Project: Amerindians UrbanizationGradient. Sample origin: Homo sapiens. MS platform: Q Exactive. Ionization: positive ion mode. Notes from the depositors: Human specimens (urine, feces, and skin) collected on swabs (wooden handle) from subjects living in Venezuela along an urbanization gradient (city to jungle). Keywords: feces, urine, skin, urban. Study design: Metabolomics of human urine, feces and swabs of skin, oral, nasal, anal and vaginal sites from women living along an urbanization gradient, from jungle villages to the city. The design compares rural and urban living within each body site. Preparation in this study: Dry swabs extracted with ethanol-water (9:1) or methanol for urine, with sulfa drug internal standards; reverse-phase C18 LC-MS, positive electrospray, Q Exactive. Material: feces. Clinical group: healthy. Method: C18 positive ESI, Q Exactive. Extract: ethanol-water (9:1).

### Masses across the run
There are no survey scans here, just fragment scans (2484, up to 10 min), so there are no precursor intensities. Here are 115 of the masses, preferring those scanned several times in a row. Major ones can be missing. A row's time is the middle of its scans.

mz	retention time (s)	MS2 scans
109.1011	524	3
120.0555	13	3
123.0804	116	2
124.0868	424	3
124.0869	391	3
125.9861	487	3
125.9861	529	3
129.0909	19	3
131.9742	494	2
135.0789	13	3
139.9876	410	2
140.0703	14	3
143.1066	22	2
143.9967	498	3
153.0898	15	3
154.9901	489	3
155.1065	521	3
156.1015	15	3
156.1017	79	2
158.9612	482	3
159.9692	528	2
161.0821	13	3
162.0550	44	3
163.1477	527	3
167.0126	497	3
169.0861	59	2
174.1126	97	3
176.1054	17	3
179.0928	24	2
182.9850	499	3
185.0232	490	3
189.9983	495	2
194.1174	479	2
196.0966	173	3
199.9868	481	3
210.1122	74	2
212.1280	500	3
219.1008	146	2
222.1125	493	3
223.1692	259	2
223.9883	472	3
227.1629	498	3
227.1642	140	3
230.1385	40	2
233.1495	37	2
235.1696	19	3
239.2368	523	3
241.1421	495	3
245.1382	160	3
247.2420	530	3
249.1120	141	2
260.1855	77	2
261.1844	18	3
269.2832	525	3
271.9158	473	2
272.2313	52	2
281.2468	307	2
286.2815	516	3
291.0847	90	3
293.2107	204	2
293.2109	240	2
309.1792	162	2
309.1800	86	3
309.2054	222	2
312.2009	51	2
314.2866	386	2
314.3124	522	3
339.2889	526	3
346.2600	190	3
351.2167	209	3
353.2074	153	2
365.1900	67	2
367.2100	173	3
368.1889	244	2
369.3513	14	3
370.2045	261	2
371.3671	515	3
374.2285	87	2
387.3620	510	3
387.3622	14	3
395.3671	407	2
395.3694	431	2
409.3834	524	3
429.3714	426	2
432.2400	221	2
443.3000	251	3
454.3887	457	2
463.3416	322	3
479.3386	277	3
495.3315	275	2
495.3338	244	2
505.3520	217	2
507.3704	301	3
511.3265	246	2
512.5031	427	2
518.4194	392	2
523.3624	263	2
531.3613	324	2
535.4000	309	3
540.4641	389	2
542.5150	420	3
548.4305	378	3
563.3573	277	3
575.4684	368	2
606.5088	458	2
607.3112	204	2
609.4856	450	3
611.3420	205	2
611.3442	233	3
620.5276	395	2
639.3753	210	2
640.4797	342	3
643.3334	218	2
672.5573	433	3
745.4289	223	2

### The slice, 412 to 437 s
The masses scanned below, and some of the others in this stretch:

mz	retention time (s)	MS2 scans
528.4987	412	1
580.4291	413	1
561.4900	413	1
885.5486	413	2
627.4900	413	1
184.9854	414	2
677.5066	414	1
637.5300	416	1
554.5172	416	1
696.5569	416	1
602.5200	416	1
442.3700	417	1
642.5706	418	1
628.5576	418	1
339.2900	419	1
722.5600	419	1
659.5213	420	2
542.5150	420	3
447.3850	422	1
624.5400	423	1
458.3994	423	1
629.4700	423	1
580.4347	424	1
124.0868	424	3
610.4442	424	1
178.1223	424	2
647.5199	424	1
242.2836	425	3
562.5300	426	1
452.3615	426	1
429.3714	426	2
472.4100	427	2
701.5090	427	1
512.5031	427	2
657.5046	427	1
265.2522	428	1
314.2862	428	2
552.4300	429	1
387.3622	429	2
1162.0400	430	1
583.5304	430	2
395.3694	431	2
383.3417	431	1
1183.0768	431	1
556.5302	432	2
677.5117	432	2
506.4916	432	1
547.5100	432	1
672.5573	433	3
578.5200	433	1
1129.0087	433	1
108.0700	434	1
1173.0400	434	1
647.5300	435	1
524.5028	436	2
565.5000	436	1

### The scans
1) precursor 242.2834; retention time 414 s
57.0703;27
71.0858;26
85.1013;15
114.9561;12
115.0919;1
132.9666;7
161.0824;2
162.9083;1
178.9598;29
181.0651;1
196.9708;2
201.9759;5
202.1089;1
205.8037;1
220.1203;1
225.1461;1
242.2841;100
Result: Ion formula C16H36N+; adduct and structure open.
Peak formulas, by exact mass:
  242.2841 C16H36N+ (precursor)
  85.1013 C6H13+ loss of C10H23N
  71.0858 C5H11+ loss of C11H25N
  57.0703 C4H9+ loss of C12H27N

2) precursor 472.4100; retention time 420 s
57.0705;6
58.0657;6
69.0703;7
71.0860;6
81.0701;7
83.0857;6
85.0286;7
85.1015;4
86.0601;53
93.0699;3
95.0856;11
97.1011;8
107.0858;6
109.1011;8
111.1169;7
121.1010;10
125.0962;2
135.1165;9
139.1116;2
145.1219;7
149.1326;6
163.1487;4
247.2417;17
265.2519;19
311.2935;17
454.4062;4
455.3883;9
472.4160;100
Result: Fragments with one fitting formula: 163.1487 C12H19+, 149.1326 C11H17+, 111.1169 C8H15+, 109.1011 C8H13+, 107.0858 C8H11+, 97.1011 C7H13+, 95.0856 C7H11+, 93.0699 C7H9+, 86.0601 C4H8NO+, 85.1015 C6H13+, 85.0286 C4H5O2+, 83.0857 C6H11+, 81.0701 C6H9+, 71.0860 C5H11+, 69.0703 C5H9+, 58.0657 C3H8N+, 57.0705 C4H9+. Formula candidates: C26H54N3O4+ 0.11.

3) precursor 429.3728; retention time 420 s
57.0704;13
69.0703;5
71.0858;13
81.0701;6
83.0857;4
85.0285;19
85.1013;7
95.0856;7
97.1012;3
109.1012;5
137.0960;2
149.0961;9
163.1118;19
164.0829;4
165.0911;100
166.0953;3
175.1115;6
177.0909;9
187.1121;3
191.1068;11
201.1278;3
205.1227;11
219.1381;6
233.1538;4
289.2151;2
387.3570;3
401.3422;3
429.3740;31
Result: Ion formula C29H49O2+; adduct and structure open.
Peak formulas, by exact mass:
  429.3740 C29H49O2+ (precursor)
  219.1381 C14H19O2+
  205.1227 C13H17O2+
  191.1068 C12H15O2+
  177.0909 C11H13O2+
  175.1115 C12H15O+
  165.0911 C10H13O2+
  163.1118 C11H15O+
  149.0961 C10H13O+
  109.1012 C8H13+
  95.0856 C7H11+
  85.1013 C6H13+
  85.0285 C4H5O2+
  81.0701 C6H9+
  71.0858 C5H11+
  69.0703 C5H9+
  57.0704 C4H9+

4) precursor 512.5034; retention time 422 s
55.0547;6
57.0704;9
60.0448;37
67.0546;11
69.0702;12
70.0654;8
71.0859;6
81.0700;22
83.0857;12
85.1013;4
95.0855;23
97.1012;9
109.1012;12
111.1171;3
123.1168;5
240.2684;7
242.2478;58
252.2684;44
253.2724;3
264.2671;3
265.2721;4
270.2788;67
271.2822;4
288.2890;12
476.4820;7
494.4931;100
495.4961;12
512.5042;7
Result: Ion C32H66NO3+, likely [M+H]+ of C32H65NO3; structure open.
Peak formulas, by exact mass:
  512.5042 C32H66NO3+ (precursor)
  494.4931 C32H64NO2+ loss of H2O
  476.4820 C32H62NO+ loss of 2 H2O
  288.2890 C17H38NO2+
  270.2788 C17H36NO+
  252.2684 C17H34N+
  242.2478 C15H32NO+
  240.2684 C16H34N+
  123.1168 C9H15+
  109.1012 C8H13+
  97.1012 C7H13+
  95.0855 C7H11+
  83.0857 C6H11+
  81.0700 C6H9+
  71.0859 C5H11+
  70.0654 C4H8N+
  69.0702 C5H9+
  67.0546 C5H7+
  60.0448 C2H6NO+
  57.0704 C4H9+
  55.0547 C4H7+

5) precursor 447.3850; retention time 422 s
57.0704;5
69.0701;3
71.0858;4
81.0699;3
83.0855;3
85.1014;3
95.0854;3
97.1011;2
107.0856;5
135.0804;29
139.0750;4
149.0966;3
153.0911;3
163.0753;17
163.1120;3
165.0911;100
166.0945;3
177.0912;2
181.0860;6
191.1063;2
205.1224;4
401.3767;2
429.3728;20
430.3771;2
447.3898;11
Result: Tentatively Tocopherylquinone, CC1=C(C)C(=O)C(CCC(C)(O)CCCC(C)CCCC(C)CCCC(C)C)=C(C)C1=O or a related isomer (C29H50O3, [M+H]+).
Peak formulas, by exact mass:
  429.3728 C29H49O2+ loss of H2O
  205.1224 C13H17O2+
  181.0860 C10H13O3+
  165.0911 C10H13O2+
  163.0753 C10H11O2+
  135.0804 C9H11O+
  107.0856 C8H11+
  57.0704 C4H9+

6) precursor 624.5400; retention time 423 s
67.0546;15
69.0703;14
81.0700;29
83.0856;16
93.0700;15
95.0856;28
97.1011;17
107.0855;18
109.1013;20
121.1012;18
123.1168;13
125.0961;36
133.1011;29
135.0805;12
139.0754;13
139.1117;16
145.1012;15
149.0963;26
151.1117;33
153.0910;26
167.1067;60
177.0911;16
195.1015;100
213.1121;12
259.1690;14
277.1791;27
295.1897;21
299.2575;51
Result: Ion formula probably C34H74NO8+. This ion alone may not settle the call.
Peak formulas, by exact mass:
  299.2575 C18H35O3+
  295.1897 C17H27O4+
  277.1791 C17H25O3+
  259.1690 C17H23O2+
  213.1121 C11H17O4+
  195.1015 C11H15O3+
  177.0911 C11H13O2+
  167.1067 C10H15O2+
  153.0910 C9H13O2+
  151.1117 C10H15O+
  149.0963 C10H13O+
  145.1012 C11H13+
  139.1117 C9H15O+
  139.0754 C8H11O2+
  135.0805 C9H11O+
  125.0961 C8H13O+
  123.1168 C9H15+
  109.1013 C8H13+
  107.0855 C8H11+
  97.1011 C7H13+
  95.0856 C7H11+
  93.0700 C7H9+
  83.0856 C6H11+
  81.0700 C6H9+
  69.0703 C5H9+
  67.0546 C5H7+

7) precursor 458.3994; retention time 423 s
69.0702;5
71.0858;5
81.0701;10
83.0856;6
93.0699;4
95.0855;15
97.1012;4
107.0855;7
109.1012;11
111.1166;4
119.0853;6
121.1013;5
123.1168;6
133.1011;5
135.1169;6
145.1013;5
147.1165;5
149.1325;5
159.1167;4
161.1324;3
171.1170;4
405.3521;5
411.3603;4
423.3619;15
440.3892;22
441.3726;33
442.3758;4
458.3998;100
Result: Ion formula C30H52NO2+; adduct and structure open.
Peak formulas, by exact mass:
  458.3998 C30H52NO2+ (precursor)
  441.3726 C30H49O2+ loss of NH3
  440.3892 C30H50NO+ loss of H2O
  423.3619 C30H47O+ loss of H2O + NH3
  411.3603 C29H47O+ loss of CH5NO
  405.3521 C30H45+ loss of 2 H2O + NH3
  171.1170 C13H15+
  161.1324 C12H17+
  159.1167 C12H15+
  149.1325 C11H17+
  147.1165 C11H15+
  145.1013 C11H13+
  123.1168 C9H15+
  119.0853 C9H11+
  111.1166 C8H15+
  109.1012 C8H13+
  107.0855 C8H11+
  97.1012 C7H13+
  95.0855 C7H11+
  93.0699 C7H9+
  83.0856 C6H11+
  81.0701 C6H9+
  71.0858 C5H11+
  69.0702 C5H9+

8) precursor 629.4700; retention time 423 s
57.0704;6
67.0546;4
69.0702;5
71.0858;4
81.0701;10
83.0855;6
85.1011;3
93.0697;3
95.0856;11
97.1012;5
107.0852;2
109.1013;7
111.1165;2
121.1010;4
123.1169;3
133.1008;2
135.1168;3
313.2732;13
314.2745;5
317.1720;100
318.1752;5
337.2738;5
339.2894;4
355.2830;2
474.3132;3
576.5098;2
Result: Ion formula probably C37H66NaO6+. This ion alone may not settle the call.
Peak formulas, by exact mass:
  317.1720 C17H26NaO4+
  313.2732 C19H37O3+
  109.1013 C8H13+
  97.1012 C7H13+
  95.0856 C7H11+
  83.0855 C6H11+
  81.0701 C6H9+
  71.0858 C5H11+
  69.0702 C5H9+
  67.0546 C5H7+
  57.0704 C4H9+

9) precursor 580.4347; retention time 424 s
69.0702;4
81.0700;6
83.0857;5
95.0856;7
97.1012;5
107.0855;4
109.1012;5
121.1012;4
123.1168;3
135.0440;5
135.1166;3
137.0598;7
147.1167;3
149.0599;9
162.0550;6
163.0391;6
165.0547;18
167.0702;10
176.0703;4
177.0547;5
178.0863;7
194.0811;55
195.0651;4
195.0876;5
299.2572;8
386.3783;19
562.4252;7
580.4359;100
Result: Mass differences fit H2O to 562.4252. Formula candidates: C37H58NO4+ 0.51; C30H63NO7P+ 0.46. Under C37H58NO4+: assigned product ions: 562.4252 C37H56NO3+, 386.3783 C27H48N+, 299.2572 C18H35O3+, 195.0651 C10H11O4+, 194.0811 C10H12NO3+, 178.0863 C10H12NO2+, 177.0547 C10H9O3+, 176.0703 C10H10NO2+, 167.0702 C9H11O3+, 165.0547 C9H9O3+, 163.0391 C9H7O3+, 162.0550 C9H8NO2+, 149.0599 C9H9O2+, 147.1167 C11H15+, 137.0598 C8H9O2+, 135.0440 C8H7O2+, 123.1168 C9H15+, 109.1012 C8H13+, 107.0855 C8H11+, 97.1012 C7H13+, 95.0856 C7H11+, 83.0857 C6H11+, 81.0700 C6H9+, 69.0702 C5H9+.

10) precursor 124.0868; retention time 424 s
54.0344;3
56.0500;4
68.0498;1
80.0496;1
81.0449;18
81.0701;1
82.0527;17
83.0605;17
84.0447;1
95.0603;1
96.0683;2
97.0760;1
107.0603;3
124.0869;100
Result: Ion formula C6H10N3+; adduct and structure open.
Peak formulas, by exact mass:
  124.0869 C6H10N3+ (precursor)
  107.0603 C6H7N2+ loss of NH3
  97.0760 C5H9N2+ loss of HCN
  95.0603 C5H7N2+ loss of CH3N
  83.0605 C4H7N2+ loss of C2H3N
  81.0449 C4H5N2+ loss of C2H5N
  68.0498 C4H6N+ loss of C2H4N2
  56.0500 C3H6N+ loss of C3H4N2
  54.0344 C3H4N+ loss of C3H6N2

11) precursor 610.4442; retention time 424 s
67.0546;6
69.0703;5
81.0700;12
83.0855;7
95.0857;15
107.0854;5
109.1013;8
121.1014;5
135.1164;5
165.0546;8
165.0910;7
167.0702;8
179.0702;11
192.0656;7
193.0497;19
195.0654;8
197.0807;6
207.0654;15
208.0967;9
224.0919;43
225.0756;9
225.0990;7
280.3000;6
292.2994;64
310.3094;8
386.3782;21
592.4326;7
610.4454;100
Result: Mass differences fit H2O to 592.4326. Formula candidates: C31H65NO8P+ 0.51; C38H60NO5+ 0.43. The first would be C31H64NO8P as [M+H]+. Under C31H65NO8P+: fragment formulas: 592.4326 C31H63NO7P+, 310.3094 C20H40NO+, 292.2994 C20H38N+, 280.3000 C19H38N+, 225.0756 C11H13O5+, 224.0919 C11H14NO4+, 208.0967 C11H14NO3+, 207.0654 C11H11O4+, 197.0807 C10H13O4+, 195.0654 C10H11O4+, 193.0497 C10H9O4+, 192.0656 C10H10NO3+, 179.0702 C10H11O3+, 167.0702 C9H11O3+, 165.0910 C10H13O2+, 165.0546 C9H9O3+, 109.1013 C8H13+, 107.0854 C8H11+, 95.0857 C7H11+, 83.0855 C6H11+, 81.0700 C6H9+, 69.0703 C5H9+, 67.0546 C5H7+.

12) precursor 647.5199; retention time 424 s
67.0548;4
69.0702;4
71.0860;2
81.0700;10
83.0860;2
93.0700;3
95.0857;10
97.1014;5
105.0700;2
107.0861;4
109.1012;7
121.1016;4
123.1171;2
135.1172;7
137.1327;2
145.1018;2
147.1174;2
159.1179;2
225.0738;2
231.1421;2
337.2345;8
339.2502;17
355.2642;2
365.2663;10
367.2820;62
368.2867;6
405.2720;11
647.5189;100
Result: Fragments with one fitting formula: 109.1012 C8H13+, 107.0861 C8H11+, 97.1014 C7H13+, 95.0857 C7H11+, 81.0700 C6H9+, 69.0702 C5H9+, 67.0548 C5H7+. Formula candidates: C35H71N2O8+ 0.31.

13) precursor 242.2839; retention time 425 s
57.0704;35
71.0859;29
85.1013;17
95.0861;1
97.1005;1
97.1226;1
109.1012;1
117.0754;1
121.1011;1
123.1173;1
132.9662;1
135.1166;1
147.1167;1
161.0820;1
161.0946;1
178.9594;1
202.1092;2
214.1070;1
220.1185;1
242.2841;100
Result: Ion formula C16H36N+; adduct and structure open.
Peak formulas, by exact mass:
  242.2841 C16H36N+ (precursor)
  85.1013 C6H13+ loss of C10H23N
  71.0859 C5H11+ loss of C11H25N
  57.0704 C4H9+ loss of C12H27N

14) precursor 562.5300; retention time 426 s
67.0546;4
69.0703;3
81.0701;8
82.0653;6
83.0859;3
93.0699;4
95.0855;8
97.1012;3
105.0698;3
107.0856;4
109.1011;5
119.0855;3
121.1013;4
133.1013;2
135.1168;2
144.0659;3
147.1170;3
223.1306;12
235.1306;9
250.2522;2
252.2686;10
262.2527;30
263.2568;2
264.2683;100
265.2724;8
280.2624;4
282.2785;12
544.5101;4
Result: Fragments with one fitting formula: 95.0855 C7H11+, 82.0653 C5H8N+, 81.0701 C6H9+.

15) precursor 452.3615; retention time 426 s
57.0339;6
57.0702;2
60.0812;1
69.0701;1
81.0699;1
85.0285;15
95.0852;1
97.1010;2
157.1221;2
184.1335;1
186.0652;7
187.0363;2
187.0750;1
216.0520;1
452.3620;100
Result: Fragments with one fitting formula: 97.1010 C7H13+, 95.0852 C7H11+, 85.0285 C4H5O2+, 81.0699 C6H9+, 69.0701 C5H9+, 60.0812 C3H10N+, 57.0702 C4H9+, 57.0339 C3H5O+.

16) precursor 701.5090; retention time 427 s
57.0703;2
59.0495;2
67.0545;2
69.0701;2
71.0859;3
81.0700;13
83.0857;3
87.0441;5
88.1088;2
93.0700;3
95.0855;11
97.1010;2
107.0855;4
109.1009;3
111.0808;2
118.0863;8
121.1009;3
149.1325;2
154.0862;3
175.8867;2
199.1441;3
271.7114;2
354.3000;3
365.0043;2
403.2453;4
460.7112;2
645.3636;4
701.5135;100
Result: Ion C39H74O8P+, likely [M+H]+ of C39H73O8P; structure open.
Peak formulas, by exact mass:
  701.5135 C39H74O8P+ (precursor)
  403.2453 C17H40O8P+
  149.1325 C11H17+
  111.0808 C7H11O+
  109.1009 C8H13+
  107.0855 C8H11+
  97.1010 C7H13+
  95.0855 C7H11+
  93.0700 C7H9+
  87.0441 C4H7O2+
  83.0857 C6H11+
  81.0700 C6H9+
  71.0859 C5H11+
  69.0701 C5H9+
  67.0545 C5H7+
  59.0495 C3H7O+
  57.0703 C4H9+
Candidates for C39H73O8P [M+H]+, with the chance of each:
  CCCCCCCC=CCCCCCCCC(=O)OC(COC(=O)CCCCCCCC=CCCCCCCCC)COP(=O)(O)OC 0.21
  CCCCCCCC=CCCCCCCCC(=O)OCC(COP(=O)(O)OC)OC(=O)CCCCCCCC=CCCCCCCCC 0.11
  something else 0.68

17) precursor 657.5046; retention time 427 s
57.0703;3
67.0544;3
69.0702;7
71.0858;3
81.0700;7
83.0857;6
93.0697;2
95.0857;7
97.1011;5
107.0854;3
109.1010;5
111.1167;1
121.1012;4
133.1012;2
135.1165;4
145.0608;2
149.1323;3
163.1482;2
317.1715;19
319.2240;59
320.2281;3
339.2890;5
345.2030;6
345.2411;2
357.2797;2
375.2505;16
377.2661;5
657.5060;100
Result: Ion formula probably C39H70NaO6+.
Peak formulas, by exact mass:
  657.5060 C39H70NaO6+ (precursor)
  357.2797 C24H37O2+
  345.2030 C19H30NaO4+
  319.2240 C18H32NaO3+
  317.1715 C17H26NaO4+
  149.1323 C11H17+
  109.1010 C8H13+
  107.0854 C8H11+
  97.1011 C7H13+
  95.0857 C7H11+
  83.0857 C6H11+
  81.0700 C6H9+
  71.0858 C5H11+
  69.0702 C5H9+
  67.0544 C5H7+
  57.0703 C4H9+

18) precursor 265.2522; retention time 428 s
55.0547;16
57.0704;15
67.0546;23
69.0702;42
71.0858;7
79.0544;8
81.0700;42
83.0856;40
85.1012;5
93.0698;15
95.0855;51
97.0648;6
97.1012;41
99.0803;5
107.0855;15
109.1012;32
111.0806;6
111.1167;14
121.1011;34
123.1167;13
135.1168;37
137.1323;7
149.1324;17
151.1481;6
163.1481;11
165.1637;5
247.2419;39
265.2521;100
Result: Ion formula C18H33O+; adduct and structure open.
Peak formulas, by exact mass:
  265.2521 C18H33O+ (precursor)
  247.2419 C18H31+ loss of H2O
  165.1637 C12H21+ loss of C6H12O
  163.1481 C12H19+ loss of C6H14O
  151.1481 C11H19+ loss of C7H14O
  149.1324 C11H17+ loss of C7H16O
  137.1323 C10H17+ loss of C8H16O
  123.1167 C9H15+ loss of C9H18O
  111.1167 C8H15+ loss of C10H18O
  111.0806 C7H11O+ loss of C11H22
  109.1012 C8H13+ loss of C10H20O
  107.0855 C8H11+ loss of C10H22O
  99.0803 C6H11O+ loss of C12H22
  97.1012 C7H13+ loss of C11H20O
  97.0648 C6H9O+ loss of C12H24
  95.0855 C7H11+ loss of C11H22O
  93.0698 C7H9+ loss of C11H24O
  85.1012 C6H13+ loss of C12H20O
  83.0856 C6H11+ loss of C12H22O
  81.0700 C6H9+ loss of C12H24O
  79.0544 C6H7+ loss of C12H26O
  71.0858 C5H11+ loss of C13H22O
  69.0702 C5H9+ loss of C13H24O
  67.0546 C5H7+ loss of C13H26O
  57.0704 C4H9+
  55.0547 C4H7+

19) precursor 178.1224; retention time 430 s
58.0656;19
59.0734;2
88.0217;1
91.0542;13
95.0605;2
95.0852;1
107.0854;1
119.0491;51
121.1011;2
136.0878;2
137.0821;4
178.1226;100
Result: Ion formula C11H16NO+; adduct and structure open.
Peak formulas, by exact mass:
  178.1226 C11H16NO+ (precursor)
  119.0491 C8H7O+ loss of C3H9N
  91.0542 C7H7+ loss of C4H9NO
  58.0656 C3H8N+ loss of C8H8O
Candidates for C11H16NO [M]+, with the chance of each:
  (3-formylphenyl)methyl-trimethylazanium, C[N+](C)(C)Cc1cccc(C=O)c1 0.18
  (2-formylphenyl)methyl-trimethylazanium, C[N+](C)(C)Cc1ccccc1C=O 0.18
  trimethyl(phenacyl)azanium, C[N+](C)(C)CC(=O)c1ccccc1 0.16
  (4-formylphenyl)methyl-trimethylazanium, C[N+](C)(C)Cc1ccc(C=O)cc1 0.04
  something else 0.44

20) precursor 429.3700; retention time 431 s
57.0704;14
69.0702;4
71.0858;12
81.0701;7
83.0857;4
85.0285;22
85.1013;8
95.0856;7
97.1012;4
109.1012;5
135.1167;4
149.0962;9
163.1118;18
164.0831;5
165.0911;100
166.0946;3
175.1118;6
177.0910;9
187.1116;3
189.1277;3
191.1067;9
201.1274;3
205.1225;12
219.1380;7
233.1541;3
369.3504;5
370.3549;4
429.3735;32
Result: Elutes with scan 5, and together they fit one molecule, C29H50O3, as [M+H]+ there and [M+H-H2O]+ here. That would make the ion C29H49O2+.
Peak formulas, by exact mass:
  429.3735 C29H49O2+ (precursor)
  369.3504 C27H45+ loss of C2H4O2
  219.1380 C14H19O2+
  205.1225 C13H17O2+
  191.1067 C12H15O2+
  177.0910 C11H13O2+
  175.1118 C12H15O+
  165.0911 C10H13O2+
  163.1118 C11H15O+
  149.0962 C10H13O+
  109.1012 C8H13+
  95.0856 C7H11+
  85.1013 C6H13+
  85.0285 C4H5O2+
  83.0857 C6H11+
  81.0701 C6H9+
  71.0858 C5H11+
  57.0704 C4H9+
Candidates, with the chance of each:
  Cc1c(C)c2c(c(C)c1O)C=CC(C)(CCCC(C)CCCC(C)CCCC(C)C)O2 as [M+H]+ 0.12
  Tocopherylquinone, CC1=C(C)C(=O)C(CCC(C)(O)CCCC(C)CCCC(C)CCCC(C)C)=C(C)C1=O as [M+H-H2O]+ 0.09
  Cc1c(C)c2c(c(C)c1O)CCC(C)(CCCC(C)CCCC(C)CCCC(C)(C)O)O2 as [M+H-H2O]+ 0.04
  13-hydroxy-alpha-tocopherol, Cc1c(C)c2c(c(C)c1O)CCC(C)(CCCC(C)CCCC(C)CCCC(C)CO)O2 as [M+H-H2O]+ 0.03
  something else 0.72

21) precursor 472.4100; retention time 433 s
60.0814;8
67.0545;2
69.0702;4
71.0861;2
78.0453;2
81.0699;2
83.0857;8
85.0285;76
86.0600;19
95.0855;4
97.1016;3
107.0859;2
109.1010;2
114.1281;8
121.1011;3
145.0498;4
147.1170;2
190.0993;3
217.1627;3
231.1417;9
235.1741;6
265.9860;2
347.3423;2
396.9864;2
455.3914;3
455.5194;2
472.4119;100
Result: Formula candidates: C26H54N3O4+ 0.56. The first would be C26H53N3O4 as [M+H]+. Under C26H54N3O4+: fragments: 145.0498 C6H9O4+, 114.1281 C7H16N+, 97.1016 C7H13+, 95.0855 C7H11+, 86.0600 C4H8NO+, 85.0285 C4H5O2+, 83.0857 C6H11+, 69.0702 C5H9+, 60.0814 C3H10N+.

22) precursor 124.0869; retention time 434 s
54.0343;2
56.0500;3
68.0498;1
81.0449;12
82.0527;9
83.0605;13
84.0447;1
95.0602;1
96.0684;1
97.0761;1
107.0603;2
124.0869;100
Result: Ion formula C6H10N3+; adduct and structure open.
Peak formulas, by exact mass:
  124.0869 C6H10N3+ (precursor)
  107.0603 C6H7N2+ loss of NH3
  97.0761 C5H9N2+ loss of HCN
  95.0602 C5H7N2+ loss of CH3N
  83.0605 C4H7N2+ loss of C2H3N
  81.0449 C4H5N2+ loss of C2H5N
  68.0498 C4H6N+ loss of C2H4N2
  56.0500 C3H6N+ loss of C3H4N2
  54.0343 C3H4N+ loss of C3H6N2

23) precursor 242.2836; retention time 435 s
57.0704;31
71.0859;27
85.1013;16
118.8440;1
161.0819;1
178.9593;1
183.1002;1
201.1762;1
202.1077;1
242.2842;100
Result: Ion formula C16H36N+; adduct and structure open. Class: Organonitrogen compounds.
Peak formulas, by exact mass:
  242.2842 C16H36N+ (precursor)
  85.1013 C6H13+ loss of C10H23N
  71.0859 C5H11+ loss of C11H25N
  57.0704 C4H9+ loss of C12H27N

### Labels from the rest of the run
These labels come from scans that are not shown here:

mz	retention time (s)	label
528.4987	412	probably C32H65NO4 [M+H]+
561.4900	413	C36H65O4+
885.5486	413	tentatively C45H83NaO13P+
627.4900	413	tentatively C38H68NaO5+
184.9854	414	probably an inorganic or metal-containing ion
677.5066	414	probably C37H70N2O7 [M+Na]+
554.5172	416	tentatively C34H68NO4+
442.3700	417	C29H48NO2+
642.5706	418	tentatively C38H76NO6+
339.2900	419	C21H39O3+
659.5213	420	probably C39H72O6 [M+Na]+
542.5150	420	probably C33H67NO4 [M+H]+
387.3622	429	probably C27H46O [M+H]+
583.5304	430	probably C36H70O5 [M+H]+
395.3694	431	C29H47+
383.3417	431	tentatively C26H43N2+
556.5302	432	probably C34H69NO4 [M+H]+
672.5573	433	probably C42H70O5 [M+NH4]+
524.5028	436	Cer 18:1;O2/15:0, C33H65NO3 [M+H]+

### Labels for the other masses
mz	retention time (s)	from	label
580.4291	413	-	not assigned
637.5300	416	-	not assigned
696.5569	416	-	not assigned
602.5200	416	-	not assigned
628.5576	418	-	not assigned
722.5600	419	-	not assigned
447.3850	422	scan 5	tentatively Tocopherylquinone or an isomer, C29H50O3 [M+H]+
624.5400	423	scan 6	tentatively C34H74NO8+
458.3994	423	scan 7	C30H52NO2+
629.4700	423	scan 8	tentatively C37H66NaO6+
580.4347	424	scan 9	not assigned
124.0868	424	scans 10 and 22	C6H10N3+
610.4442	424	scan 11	not assigned
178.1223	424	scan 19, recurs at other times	C11H16NO+ (perhaps background, or a peak's tail)
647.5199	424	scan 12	not assigned
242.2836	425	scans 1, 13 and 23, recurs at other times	C16H36N+ (perhaps background, or a peak's tail)
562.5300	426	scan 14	not assigned
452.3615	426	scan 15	not assigned
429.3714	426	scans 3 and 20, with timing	probably [M+H-H2O]+ of the molecule that gives 447.3850 (tentatively Tocopherylquinone or an isomer)
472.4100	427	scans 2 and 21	not assigned
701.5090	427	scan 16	probably C39H73O8P [M+H]+
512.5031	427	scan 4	probably C32H65NO3 [M+H]+
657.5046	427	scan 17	tentatively C39H70NaO6+
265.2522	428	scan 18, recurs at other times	C18H33O+ (perhaps background, or a peak's tail)
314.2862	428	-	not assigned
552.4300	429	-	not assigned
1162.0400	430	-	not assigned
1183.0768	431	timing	probably [2M+NH4]+ of the molecule that gives 583.5304 (C36H70O5)
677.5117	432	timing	probably [M+Na]+ of the molecule that gives 672.5573 (C42H70O5)
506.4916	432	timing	probably [M+H-H2O]+ of the molecule that gives 524.5028 (Cer 18:1;O2/15:0)
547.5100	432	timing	probably [M+H-2H2O]+ of the molecule that gives 583.5304 (C36H70O5)
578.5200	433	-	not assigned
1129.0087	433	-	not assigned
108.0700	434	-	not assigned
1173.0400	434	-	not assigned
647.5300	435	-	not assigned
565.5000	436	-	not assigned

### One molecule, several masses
- At 422 s, 2 masses probably come from one molecule, tentatively Tocopherylquinone or an isomer (C29H50O3): 447.3850 [M+H]+ and 429.3714 [M+H-H2O]+.
- At 430 s, 3 masses probably come from one molecule, C36H70O5: 583.5304 [M+H]+, 547.5100 [M+H-2H2O]+ and 1183.0768 [2M+NH4]+.
- At 433 s, 2 masses probably come from one molecule, C42H70O5: 672.5573 [M+NH4]+ and 677.5117 [M+Na]+.
- At 436 s, 2 masses probably come from one molecule, Cer 18:1;O2/15:0 (C33H65NO3): 524.5028 [M+H]+ and 506.4916 [M+H-H2O]+.